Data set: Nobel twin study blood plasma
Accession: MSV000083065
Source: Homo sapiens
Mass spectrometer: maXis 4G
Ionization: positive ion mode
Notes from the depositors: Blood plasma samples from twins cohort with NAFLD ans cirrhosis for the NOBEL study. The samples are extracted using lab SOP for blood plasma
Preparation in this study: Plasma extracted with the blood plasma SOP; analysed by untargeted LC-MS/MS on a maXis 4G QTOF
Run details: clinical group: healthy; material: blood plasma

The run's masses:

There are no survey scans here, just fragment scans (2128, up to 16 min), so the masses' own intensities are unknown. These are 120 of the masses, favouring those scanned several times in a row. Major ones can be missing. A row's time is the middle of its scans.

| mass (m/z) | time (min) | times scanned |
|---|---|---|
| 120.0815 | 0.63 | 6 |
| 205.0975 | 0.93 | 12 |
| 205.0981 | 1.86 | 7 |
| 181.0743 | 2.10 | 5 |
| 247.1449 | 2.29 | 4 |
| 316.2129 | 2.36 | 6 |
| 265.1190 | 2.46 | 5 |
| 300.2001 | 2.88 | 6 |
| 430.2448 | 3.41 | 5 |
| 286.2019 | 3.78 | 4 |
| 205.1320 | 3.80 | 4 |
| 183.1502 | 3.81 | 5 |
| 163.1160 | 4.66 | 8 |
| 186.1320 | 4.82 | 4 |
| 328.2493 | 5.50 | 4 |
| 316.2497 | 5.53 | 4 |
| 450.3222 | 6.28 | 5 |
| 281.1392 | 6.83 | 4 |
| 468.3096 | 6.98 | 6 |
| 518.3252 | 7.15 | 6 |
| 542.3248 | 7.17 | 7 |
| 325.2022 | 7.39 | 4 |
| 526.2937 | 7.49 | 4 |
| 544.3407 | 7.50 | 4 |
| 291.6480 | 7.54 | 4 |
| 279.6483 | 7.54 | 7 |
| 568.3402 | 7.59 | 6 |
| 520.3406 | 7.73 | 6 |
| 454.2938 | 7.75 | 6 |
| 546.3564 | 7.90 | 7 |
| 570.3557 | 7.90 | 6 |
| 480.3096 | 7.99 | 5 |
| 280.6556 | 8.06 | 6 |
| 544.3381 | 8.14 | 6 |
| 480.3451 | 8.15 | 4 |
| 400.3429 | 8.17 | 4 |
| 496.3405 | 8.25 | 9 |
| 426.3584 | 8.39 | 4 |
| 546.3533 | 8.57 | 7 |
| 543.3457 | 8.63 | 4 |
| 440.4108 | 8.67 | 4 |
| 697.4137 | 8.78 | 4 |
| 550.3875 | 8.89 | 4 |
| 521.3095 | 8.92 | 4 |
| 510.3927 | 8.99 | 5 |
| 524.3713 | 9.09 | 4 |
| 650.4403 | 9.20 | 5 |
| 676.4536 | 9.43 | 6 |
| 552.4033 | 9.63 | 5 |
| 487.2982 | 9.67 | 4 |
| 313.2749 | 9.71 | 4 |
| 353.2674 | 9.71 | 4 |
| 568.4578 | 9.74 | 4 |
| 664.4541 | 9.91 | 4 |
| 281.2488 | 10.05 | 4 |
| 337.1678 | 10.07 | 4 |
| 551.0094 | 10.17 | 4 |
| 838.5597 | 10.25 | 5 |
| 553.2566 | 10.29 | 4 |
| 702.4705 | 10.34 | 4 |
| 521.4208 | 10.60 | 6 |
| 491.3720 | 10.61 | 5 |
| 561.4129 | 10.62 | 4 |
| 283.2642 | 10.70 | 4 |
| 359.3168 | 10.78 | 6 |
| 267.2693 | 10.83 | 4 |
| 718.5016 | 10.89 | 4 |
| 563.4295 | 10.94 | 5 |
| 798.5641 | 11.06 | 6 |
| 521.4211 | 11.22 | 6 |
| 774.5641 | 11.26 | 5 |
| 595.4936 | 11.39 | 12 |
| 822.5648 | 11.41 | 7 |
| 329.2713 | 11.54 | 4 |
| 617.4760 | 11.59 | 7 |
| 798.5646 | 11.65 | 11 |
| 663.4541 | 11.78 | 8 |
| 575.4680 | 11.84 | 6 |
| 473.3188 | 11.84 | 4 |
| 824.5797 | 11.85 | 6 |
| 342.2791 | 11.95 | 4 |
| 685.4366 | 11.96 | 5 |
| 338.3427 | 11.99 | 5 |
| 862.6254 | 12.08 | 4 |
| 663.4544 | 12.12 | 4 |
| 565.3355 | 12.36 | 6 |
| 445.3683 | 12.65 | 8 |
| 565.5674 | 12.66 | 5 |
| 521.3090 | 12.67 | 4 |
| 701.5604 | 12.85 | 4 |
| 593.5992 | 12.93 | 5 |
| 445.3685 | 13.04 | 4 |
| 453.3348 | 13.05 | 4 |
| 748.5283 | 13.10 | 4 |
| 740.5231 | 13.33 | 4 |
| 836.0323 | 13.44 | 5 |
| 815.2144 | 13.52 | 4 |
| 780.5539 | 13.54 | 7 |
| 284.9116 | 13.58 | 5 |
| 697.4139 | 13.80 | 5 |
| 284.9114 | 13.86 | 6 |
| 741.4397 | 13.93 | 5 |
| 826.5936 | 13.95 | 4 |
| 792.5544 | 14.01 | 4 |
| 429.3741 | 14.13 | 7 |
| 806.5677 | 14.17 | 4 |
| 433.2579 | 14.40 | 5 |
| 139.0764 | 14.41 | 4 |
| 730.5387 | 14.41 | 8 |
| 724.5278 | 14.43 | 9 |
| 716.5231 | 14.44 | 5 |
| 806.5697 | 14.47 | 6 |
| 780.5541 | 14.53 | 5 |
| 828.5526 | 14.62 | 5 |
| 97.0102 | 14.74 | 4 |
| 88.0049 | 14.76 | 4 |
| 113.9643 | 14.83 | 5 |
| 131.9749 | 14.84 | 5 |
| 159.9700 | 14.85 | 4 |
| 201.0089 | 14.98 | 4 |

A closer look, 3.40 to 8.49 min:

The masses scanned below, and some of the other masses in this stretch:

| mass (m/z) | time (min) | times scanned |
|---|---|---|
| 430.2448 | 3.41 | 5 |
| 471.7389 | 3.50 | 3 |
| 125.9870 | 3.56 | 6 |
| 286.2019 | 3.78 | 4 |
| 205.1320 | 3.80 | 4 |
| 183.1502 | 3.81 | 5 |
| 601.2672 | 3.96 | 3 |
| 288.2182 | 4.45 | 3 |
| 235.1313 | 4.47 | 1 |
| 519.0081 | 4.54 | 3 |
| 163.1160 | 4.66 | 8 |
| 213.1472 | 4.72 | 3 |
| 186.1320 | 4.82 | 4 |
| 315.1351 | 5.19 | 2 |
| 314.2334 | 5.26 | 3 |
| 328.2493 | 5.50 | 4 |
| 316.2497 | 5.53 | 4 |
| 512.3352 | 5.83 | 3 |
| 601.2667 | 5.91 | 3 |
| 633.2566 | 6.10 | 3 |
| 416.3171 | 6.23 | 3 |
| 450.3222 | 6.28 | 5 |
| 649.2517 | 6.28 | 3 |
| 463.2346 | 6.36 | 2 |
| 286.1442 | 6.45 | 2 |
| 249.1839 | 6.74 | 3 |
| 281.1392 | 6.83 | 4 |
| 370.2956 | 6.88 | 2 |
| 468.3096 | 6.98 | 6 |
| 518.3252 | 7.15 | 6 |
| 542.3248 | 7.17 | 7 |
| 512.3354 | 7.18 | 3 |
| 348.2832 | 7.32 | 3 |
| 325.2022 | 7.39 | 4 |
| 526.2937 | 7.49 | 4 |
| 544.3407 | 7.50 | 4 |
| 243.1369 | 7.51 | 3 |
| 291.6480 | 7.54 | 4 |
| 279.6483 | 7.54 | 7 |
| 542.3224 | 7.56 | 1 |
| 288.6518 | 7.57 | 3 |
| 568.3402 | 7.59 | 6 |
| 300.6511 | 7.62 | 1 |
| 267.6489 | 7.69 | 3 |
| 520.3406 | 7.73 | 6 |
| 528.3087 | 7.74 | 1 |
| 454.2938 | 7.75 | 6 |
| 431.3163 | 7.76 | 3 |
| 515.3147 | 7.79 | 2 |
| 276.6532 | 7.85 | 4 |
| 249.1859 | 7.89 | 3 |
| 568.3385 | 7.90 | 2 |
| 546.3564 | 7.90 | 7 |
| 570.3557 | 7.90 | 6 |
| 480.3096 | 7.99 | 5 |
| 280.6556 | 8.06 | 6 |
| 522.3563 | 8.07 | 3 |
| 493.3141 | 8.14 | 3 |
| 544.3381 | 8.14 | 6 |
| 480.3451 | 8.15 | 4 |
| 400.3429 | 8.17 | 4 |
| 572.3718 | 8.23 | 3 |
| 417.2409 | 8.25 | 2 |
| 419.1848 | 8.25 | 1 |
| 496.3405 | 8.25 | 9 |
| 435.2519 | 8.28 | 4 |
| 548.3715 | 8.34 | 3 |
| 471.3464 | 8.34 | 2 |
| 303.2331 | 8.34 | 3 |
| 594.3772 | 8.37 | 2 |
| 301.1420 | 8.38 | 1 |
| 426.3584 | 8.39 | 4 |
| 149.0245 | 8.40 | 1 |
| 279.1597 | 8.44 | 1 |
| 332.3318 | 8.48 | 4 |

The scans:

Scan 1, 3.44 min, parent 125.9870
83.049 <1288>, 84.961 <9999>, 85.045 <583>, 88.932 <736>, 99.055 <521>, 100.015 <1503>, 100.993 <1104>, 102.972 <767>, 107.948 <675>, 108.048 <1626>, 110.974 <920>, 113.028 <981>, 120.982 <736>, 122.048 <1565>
Reads as inorganic or metal-containing ion. A better scan would help confirm this. Estimated probability 0.71.

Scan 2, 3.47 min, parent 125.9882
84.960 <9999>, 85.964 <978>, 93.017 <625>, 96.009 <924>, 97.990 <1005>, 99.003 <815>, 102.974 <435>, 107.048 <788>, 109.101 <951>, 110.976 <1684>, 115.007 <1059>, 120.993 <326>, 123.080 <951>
Reads as inorganic or metal-containing ion. Estimated probability 0.80.

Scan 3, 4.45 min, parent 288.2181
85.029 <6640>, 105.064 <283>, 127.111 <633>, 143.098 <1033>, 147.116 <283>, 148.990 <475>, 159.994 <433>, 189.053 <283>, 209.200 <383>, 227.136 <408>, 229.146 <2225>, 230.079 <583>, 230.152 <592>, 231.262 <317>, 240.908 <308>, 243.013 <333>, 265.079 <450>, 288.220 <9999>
Composition C15H30NO4+; not identified further. Estimated probability 0.99. Class: Fatty Acyls.
Peak assignments: 85.029 C4H5O2+ | 127.111 C8H15O+ | 147.116 C11H15+ | 288.220 C15H30NO4+ (precursor)

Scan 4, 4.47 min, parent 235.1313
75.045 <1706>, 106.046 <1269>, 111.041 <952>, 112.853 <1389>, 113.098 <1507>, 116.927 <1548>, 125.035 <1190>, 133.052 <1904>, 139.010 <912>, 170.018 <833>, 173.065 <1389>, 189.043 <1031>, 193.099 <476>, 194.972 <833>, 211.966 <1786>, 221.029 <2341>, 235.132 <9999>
Low-mass fragments fit 75.045 C3H7O2+. No formula scored well. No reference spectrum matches.

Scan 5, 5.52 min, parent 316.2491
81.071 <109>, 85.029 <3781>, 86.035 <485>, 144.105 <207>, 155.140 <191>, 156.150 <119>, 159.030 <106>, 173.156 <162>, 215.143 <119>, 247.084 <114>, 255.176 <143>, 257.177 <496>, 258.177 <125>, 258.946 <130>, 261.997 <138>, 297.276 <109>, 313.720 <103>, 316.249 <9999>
Composition C17H34NO4+; not identified further. Estimated probability 1.00. Class: Fatty Acyls.
Peak assignments: 85.029 C4H5O2+ | 257.177 C14H25O4+ (C3H9N lost) | 316.249 C17H34NO4+ (precursor)

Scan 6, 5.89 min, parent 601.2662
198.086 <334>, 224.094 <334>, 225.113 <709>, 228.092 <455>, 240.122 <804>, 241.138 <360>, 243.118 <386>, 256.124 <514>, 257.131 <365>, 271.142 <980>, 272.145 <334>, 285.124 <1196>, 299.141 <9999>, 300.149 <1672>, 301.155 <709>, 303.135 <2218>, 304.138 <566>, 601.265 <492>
C33H37N4O7+; most likely C33H36N4O7 as [M+H]+. No structure assigned. Estimated probability 0.90.
Peak assignments: 271.142 C11H19N4O4+ | 285.124 C16H17N2O3+ | 299.141 C17H19N2O3+ | 300.149 C17H20N2O3+• | 303.135 C16H19N2O4+ | 601.265 C33H37N4O7+ (precursor)

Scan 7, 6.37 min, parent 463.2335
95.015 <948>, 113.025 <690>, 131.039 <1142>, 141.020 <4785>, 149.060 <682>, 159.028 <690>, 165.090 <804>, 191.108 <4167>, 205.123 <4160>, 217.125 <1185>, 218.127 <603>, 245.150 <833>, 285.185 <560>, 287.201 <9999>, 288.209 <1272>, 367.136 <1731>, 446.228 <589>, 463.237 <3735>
Composition C25H35O8+; not identified further. Estimated probability 0.98.
Peak assignments: 113.025 C5H5O3+ | 141.020 C6H5O4+ | 149.060 C9H9O2+ | 191.108 C12H15O2+ | 205.123 C13H17O2+ | 285.185 C19H25O2+ | 287.201 C19H27O2+ | 288.209 C19H28O2+• | 463.237 C25H35O8+ (precursor)

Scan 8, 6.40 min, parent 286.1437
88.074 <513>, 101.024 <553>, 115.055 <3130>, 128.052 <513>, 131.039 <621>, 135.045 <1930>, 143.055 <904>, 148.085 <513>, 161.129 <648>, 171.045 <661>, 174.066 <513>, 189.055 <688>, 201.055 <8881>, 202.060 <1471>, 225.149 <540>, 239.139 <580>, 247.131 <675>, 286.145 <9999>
Composition C17H20NO3+; not identified further. Estimated probability 1.00.
Peak assignments: 101.024 C4H5O3+ | 115.055 C9H7+ | 135.045 C8H7O2+ | 171.045 C11H7O2+ | 189.055 C11H9O3+ (C6H11N lost) | 201.055 C12H9O3+ (C5H11N lost) | 286.145 C17H20NO3+ (precursor)

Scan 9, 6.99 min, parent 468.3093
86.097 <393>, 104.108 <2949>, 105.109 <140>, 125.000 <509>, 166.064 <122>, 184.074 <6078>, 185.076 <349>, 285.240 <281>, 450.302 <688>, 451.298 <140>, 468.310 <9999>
Fragments are those of a lysophosphatidylcholine. Mass fits LPC 14:0, C22H46NO7P, as [M+H]+.
Peak assignments: 86.097 C5H12N+ | 104.108 C5H14NO+ | 125.000 C2H6O4P+ | 184.074 C5H15NO4P+ | 450.302 C22H45NO6P+ (H2O lost) | 468.310 C22H47NO7P+ (precursor)

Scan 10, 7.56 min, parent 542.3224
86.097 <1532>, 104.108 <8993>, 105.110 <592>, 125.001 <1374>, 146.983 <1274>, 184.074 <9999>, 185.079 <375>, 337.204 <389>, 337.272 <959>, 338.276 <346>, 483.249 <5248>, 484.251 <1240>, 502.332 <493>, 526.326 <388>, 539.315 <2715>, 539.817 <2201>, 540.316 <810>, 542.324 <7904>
Composition C26H50NNaO7P+; not identified further. Estimated probability 0.98. Class: Glycerophospholipids.
Peak assignments: 86.097 C5H12N+ | 104.108 C5H14NO+ | 146.983 C2H5NaO4P+ | 337.272 C19H38NaO3+ | 483.249 C23H41NaO7P+ (C3H9N lost) | 502.332 C26H49NO6P+ (HNaO lost) | 542.324 C26H50NNaO7P+ (precursor)

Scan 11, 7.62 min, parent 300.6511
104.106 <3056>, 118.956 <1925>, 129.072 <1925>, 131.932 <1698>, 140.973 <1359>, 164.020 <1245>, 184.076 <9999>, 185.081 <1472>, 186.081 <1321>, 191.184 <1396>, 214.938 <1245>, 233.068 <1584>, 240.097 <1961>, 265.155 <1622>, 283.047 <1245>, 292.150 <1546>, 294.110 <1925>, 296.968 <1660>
No formula scored well. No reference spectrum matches.

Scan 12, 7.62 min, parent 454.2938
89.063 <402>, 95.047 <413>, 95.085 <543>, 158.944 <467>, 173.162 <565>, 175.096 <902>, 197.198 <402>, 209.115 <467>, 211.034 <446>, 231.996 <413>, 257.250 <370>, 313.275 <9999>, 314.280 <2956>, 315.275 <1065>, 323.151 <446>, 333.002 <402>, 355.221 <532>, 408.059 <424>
Fragments are those of a lysophosphatidylethanolamine. Mass fits LPE 16:0, C21H44NO7P, as [M+H]+.
Peak assignments: 95.085 C7H11+ | 313.275 C19H37O3+

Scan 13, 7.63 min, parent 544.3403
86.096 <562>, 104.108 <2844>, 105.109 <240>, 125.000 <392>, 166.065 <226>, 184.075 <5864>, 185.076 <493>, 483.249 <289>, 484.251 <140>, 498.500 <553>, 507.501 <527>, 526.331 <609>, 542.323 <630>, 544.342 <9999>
lysophosphatidylcholine; LPC 20:4; C28H50NO7P; [M+H]+. The chain is known only by its carbons and double bonds.
Peak assignments: 86.096 C5H12N+ | 104.108 C5H14NO+ | 125.000 C2H6O4P+ | 184.075 C5H15NO4P+ | 526.331 C28H49NO6P+ (H2O lost) | 544.342 C28H51NO7P+ (precursor)

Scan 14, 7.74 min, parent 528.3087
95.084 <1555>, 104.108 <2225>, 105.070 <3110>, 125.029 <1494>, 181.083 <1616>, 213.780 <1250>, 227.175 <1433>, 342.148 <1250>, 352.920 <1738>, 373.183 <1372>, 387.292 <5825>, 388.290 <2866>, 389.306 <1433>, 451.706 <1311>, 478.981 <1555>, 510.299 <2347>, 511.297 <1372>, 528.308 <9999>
lysophosphatidylethanolamine; LPE 22:5; C27H46NO7P; [M+H]+.
Peak assignments: 105.070 C8H9+ | 342.148 C16H25NO5P+ | 387.292 C25H39O3+ | 389.306 C25H41O3+ | 510.299 C27H45NO6P+ (H2O lost) | 528.308 C27H47NO7P+ (precursor)

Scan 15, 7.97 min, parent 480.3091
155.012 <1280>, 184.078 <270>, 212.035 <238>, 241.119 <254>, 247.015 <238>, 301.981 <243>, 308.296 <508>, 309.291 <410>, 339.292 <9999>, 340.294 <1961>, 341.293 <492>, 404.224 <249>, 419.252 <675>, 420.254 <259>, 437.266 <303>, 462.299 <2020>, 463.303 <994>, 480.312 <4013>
Level 3: LPE 18:1 | C23H46NO7P | [M+H]+. The chain is known only by its carbons and double bonds.
Peak assignments: 155.012 C3H8O5P+ | 308.296 C20H38NO+ | 339.292 C21H39O3+ | 462.299 C23H45NO6P+ (H2O lost) | 480.312 C23H47NO7P+ (precursor)

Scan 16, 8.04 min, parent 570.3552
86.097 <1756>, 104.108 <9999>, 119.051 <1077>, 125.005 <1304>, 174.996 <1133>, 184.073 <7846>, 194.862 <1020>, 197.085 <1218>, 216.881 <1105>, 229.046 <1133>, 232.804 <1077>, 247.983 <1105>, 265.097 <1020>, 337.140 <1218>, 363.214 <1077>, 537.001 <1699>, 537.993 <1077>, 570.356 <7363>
Level 3: LPC 22:5 | C30H52NO7P | [M+H]+. Double-bond position and branching are not determined.
Peak assignments: 86.097 C5H12N+ | 104.108 C5H14NO+ | 197.085 C13H11NO+• | 570.356 C30H53NO7P+ (precursor)

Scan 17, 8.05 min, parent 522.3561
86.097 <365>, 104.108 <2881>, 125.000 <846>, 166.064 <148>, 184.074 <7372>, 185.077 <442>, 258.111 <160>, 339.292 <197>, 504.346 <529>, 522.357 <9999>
Level 3: LPC 18:1 | C26H52NO7P | [M+H]+.
Peak assignments: 86.097 C5H12N+ | 104.108 C5H14NO+ | 125.000 C2H6O4P+ | 184.074 C5H15NO4P+ | 504.346 C26H51NO6P+ (H2O lost) | 522.357 C26H53NO7P+ (precursor)

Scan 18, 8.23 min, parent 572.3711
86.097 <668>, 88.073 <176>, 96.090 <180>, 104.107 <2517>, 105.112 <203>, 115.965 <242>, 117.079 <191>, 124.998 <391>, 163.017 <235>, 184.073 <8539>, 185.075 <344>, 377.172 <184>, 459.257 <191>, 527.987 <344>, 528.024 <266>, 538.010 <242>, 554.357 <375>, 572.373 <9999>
Fragments are those of a lysophosphatidylcholine. Mass fits LPC 22:4, C30H54NO7P, as [M+H]+. Double-bond position and branching are not determined.
Peak assignments: 86.097 C5H12N+ | 104.107 C5H14NO+ | 184.073 C5H15NO4P+ | 572.373 C30H55NO7P+ (precursor)

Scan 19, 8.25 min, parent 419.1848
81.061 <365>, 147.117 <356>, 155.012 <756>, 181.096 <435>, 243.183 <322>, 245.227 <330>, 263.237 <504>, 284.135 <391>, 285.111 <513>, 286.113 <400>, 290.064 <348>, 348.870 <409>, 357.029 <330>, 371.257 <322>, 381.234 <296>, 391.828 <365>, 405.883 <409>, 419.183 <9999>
Best ion formula, uncertain: C24H28NaO5+. Another ion of the same compound would help confirm this.

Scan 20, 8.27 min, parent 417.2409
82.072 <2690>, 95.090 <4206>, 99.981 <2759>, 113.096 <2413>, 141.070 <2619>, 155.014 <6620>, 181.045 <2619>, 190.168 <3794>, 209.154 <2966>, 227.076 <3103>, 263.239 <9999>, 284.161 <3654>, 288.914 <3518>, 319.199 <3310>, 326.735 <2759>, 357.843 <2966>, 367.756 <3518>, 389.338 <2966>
Best ion formula, uncertain: C21H38O6P+. A better scan would help confirm this. Much of the strong signal is not assigned to this ion.

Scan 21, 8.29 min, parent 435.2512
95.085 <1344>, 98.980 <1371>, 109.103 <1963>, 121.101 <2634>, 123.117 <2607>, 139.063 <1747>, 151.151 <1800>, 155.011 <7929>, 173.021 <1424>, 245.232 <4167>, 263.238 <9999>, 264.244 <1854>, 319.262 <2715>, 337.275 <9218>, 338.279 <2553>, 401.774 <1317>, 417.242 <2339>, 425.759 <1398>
Probably LPA 18:2, C21H39O7P, as [M+H]+. Estimated probability 0.75.
Peak assignments: 95.085 C7H11+ | 121.101 C9H13+ | 123.117 C9H15+ | 155.011 C3H8O5P+ | 173.021 C3H10O6P+ | 263.238 C18H31O+ | 337.275 C21H37O3+ (H3PO4 lost) | 417.242 C21H38O6P+ (H2O lost)

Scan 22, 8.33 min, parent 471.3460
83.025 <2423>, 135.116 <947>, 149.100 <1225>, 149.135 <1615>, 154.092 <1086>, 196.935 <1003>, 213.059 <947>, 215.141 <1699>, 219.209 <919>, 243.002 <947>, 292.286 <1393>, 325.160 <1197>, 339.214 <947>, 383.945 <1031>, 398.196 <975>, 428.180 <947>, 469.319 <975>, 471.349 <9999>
Best ion formula, uncertain: C30H47O4+. A better scan would help confirm this.

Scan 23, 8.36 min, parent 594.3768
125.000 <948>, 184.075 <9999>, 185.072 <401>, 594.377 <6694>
A weak lead: PC 21:1;O, C29H56NO9P, [M+H]+. Estimated probability 0.53.
Peak assignments: 125.000 C2H6O4P+ | 184.075 C5H15NO4P+ | 594.377 C29H57NO9P+ (precursor)

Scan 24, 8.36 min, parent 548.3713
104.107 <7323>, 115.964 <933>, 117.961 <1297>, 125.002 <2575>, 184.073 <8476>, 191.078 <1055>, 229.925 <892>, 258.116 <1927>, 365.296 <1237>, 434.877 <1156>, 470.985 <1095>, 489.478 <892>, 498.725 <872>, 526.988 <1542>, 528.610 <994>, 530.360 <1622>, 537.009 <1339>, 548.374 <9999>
Lipid: LPC 20:2 (C28H54NO7P, [M+H]+). Double-bond position and branching are not determined.
Peak assignments: 104.107 C5H14NO+ | 530.360 C28H53NO6P+ (H2O lost) | 548.374 C28H55NO7P+ (precursor)

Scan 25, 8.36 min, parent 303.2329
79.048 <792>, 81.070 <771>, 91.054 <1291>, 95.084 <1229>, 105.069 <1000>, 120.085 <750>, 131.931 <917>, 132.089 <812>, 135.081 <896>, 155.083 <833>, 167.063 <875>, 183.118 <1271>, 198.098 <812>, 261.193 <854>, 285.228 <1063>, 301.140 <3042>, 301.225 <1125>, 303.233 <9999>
Best ion formula, uncertain: C20H31O2+.

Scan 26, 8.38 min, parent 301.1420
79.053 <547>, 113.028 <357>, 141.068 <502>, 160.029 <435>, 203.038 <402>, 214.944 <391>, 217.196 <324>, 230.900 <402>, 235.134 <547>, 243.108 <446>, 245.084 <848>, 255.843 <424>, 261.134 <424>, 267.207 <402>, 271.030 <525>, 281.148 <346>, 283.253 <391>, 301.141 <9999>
Best ion formula, uncertain: C16H22NaO4+. A better scan would help confirm this.

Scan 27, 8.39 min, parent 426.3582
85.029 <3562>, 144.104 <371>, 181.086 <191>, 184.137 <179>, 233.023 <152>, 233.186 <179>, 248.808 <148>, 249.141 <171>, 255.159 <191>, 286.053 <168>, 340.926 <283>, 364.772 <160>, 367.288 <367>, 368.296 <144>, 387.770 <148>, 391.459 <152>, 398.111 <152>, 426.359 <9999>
[M+H]+ of CAR 18:1, C25H47NO4 (rule-based lipid annotation). The chain is known only by its carbons and double bonds.
Peak assignments: 85.029 C4H5O2+ | 181.086 C10H13O3+ | 255.159 C14H23O4+ | 367.288 C22H39O4+ (C3H9N lost) | 426.359 C25H48NO4+ (precursor)

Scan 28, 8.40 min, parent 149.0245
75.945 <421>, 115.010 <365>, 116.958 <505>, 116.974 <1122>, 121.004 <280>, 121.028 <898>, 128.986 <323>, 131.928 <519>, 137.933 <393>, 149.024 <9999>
Reads as inorganic or metal-containing ion. Estimated probability 0.65.

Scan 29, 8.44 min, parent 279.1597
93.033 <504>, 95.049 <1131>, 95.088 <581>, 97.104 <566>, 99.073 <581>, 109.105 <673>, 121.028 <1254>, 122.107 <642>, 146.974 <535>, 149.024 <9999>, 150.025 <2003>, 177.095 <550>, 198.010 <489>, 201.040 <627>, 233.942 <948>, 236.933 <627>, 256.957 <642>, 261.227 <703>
C16H23O4+; most likely C16H22O4 as [M+H]+. No structure assigned. Estimated probability 0.92. Class: Benzene and substituted derivatives.
Candidates for C16H22O4 [M+H]+, with the chance of each: 0.26 Dibutyl phthalate, CCCCOC(=O)c1ccccc1C(=O)OCCCC | 0.10 Octyl hydrogen phthalate, CCCCCCCCOC(=O)c1ccccc1C(=O)O | 0.05 Diisobutyl phthalate, CC(C)COC(=O)c1ccccc1C(=O)OCC(C)C | 0.59 not listed
Peak assignments: 95.049 C6H7O+ | 121.028 C7H5O2+ | 149.024 C8H5O3+

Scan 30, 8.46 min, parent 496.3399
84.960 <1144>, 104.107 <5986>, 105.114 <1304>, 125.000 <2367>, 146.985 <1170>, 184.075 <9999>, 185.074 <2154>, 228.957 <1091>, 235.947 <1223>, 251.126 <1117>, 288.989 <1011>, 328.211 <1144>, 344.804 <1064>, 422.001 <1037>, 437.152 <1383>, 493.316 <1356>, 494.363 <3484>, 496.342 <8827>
Composition C24H51NO7P+; not identified further. Estimated probability 1.00. Class: Glycerophospholipids.
Peak assignments: 104.107 C5H14NO+ | 125.000 C2H6O4P+ | 146.985 C4H4O4P+ | 184.075 C5H15NO4P+ | 496.342 C24H51NO7P+ (precursor)

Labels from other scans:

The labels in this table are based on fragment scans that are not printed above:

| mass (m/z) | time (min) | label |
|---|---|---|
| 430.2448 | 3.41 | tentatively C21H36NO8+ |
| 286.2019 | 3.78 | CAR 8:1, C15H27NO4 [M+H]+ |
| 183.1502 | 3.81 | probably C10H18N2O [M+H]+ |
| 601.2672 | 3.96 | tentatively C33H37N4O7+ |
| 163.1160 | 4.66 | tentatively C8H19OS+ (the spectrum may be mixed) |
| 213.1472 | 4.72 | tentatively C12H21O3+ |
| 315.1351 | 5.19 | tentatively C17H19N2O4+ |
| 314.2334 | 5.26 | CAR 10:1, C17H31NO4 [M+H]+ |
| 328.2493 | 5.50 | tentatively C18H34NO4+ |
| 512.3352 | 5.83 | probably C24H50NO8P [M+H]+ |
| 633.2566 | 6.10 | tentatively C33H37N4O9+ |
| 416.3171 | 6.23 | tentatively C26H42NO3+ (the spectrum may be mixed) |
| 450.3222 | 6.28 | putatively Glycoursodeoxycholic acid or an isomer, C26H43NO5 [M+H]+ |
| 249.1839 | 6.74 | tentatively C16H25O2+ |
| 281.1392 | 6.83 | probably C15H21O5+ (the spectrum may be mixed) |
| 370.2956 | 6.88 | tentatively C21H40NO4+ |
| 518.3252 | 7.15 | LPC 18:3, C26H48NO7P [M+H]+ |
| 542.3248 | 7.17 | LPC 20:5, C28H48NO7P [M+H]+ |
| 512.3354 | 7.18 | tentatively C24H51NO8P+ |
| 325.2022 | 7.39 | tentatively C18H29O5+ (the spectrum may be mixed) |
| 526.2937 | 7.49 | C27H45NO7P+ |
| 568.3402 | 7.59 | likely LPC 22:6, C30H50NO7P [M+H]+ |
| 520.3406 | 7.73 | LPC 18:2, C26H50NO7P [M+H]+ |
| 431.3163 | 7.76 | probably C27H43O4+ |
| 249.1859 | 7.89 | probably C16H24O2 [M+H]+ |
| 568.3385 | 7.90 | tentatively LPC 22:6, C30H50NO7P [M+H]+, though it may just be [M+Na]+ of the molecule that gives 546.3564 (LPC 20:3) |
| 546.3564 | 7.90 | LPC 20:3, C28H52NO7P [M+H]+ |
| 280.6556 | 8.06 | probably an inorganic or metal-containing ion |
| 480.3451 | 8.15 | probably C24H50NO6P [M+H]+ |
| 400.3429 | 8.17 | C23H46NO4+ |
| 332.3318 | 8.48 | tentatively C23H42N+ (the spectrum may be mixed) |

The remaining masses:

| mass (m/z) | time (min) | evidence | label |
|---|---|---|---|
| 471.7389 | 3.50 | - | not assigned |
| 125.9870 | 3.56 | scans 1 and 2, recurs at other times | probably an inorganic or metal-containing ion (perhaps background, or a peak's tail) |
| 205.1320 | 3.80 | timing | probably [M+Na]+ of the molecule that gives 183.1502 (C10H18N2O) |
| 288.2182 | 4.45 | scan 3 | C15H30NO4+ |
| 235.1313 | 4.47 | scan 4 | not assigned |
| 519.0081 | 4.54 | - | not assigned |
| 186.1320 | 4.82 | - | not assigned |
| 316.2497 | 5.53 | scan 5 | C17H34NO4+ |
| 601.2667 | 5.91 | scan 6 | probably C33H36N4O7 [M+H]+ |
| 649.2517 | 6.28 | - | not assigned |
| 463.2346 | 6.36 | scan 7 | C25H35O8+ |
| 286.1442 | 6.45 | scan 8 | C17H20NO3+ |
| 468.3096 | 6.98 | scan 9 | LPC 14:0, C22H46NO7P [M+H]+ |
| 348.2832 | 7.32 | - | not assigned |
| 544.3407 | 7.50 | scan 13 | LPC 20:4, C28H50NO7P [M+H]+ |
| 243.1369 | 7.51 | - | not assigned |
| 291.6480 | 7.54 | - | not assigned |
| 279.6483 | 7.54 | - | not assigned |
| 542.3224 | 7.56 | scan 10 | C26H50NNaO7P+ |
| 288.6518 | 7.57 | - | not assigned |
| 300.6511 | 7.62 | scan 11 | not assigned |
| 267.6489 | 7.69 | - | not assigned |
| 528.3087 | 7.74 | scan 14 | LPE 22:5, C27H46NO7P [M+H]+ |
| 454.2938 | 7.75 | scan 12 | LPE 16:0, C21H44NO7P [M+H]+ |
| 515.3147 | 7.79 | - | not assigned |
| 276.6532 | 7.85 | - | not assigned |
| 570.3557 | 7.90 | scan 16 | LPC 22:5, C30H52NO7P [M+H]+ |
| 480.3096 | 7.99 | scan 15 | LPE 18:1, C23H46NO7P [M+H]+ |
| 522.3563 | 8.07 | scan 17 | LPC 18:1, C26H52NO7P [M+H]+ |
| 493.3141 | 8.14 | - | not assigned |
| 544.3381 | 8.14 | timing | probably [M+Na]+ of the molecule that gives 522.3563 (LPC 18:1) |
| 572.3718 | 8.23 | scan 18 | LPC 22:4, C30H54NO7P [M+H]+ |
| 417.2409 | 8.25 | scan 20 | tentatively C21H38O6P+ (the spectrum may be mixed) |
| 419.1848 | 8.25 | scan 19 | tentatively C24H28NaO5+ |
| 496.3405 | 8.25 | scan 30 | C24H51NO7P+ |
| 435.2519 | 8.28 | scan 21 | likely LPA 18:2, C21H39O7P [M+H]+ |
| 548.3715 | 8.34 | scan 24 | LPC 20:2, C28H54NO7P [M+H]+ |
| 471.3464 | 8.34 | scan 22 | tentatively C30H47O4+ |
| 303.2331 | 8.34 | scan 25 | tentatively C20H31O2+ |
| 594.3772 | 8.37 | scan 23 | tentatively PC 21:1;O, C29H56NO9P [M+H]+ |
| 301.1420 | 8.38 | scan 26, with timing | probably [M+Na]+ of the molecule that gives 279.1597 (C16H22O4) |
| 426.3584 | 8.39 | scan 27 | CAR 18:1, C25H47NO4 [M+H]+ |
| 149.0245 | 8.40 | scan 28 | probably an inorganic or metal-containing ion |
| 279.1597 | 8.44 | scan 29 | probably C16H22O4 [M+H]+ |

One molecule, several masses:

- At 3.81 min, 2 masses probably come from one molecule, C10H18N2O: 183.1502 [M+H]+ and 205.1320 [M+Na]+.
- At 8.07 min, 2 masses probably come from one molecule, LPC 18:1 (C26H52NO7P): 522.3563 [M+H]+ and 544.3381 [M+Na]+.
- At 8.44 min, 2 masses probably come from one molecule, C16H22O4: 279.1597 [M+H]+ and 301.1420 [M+Na]+.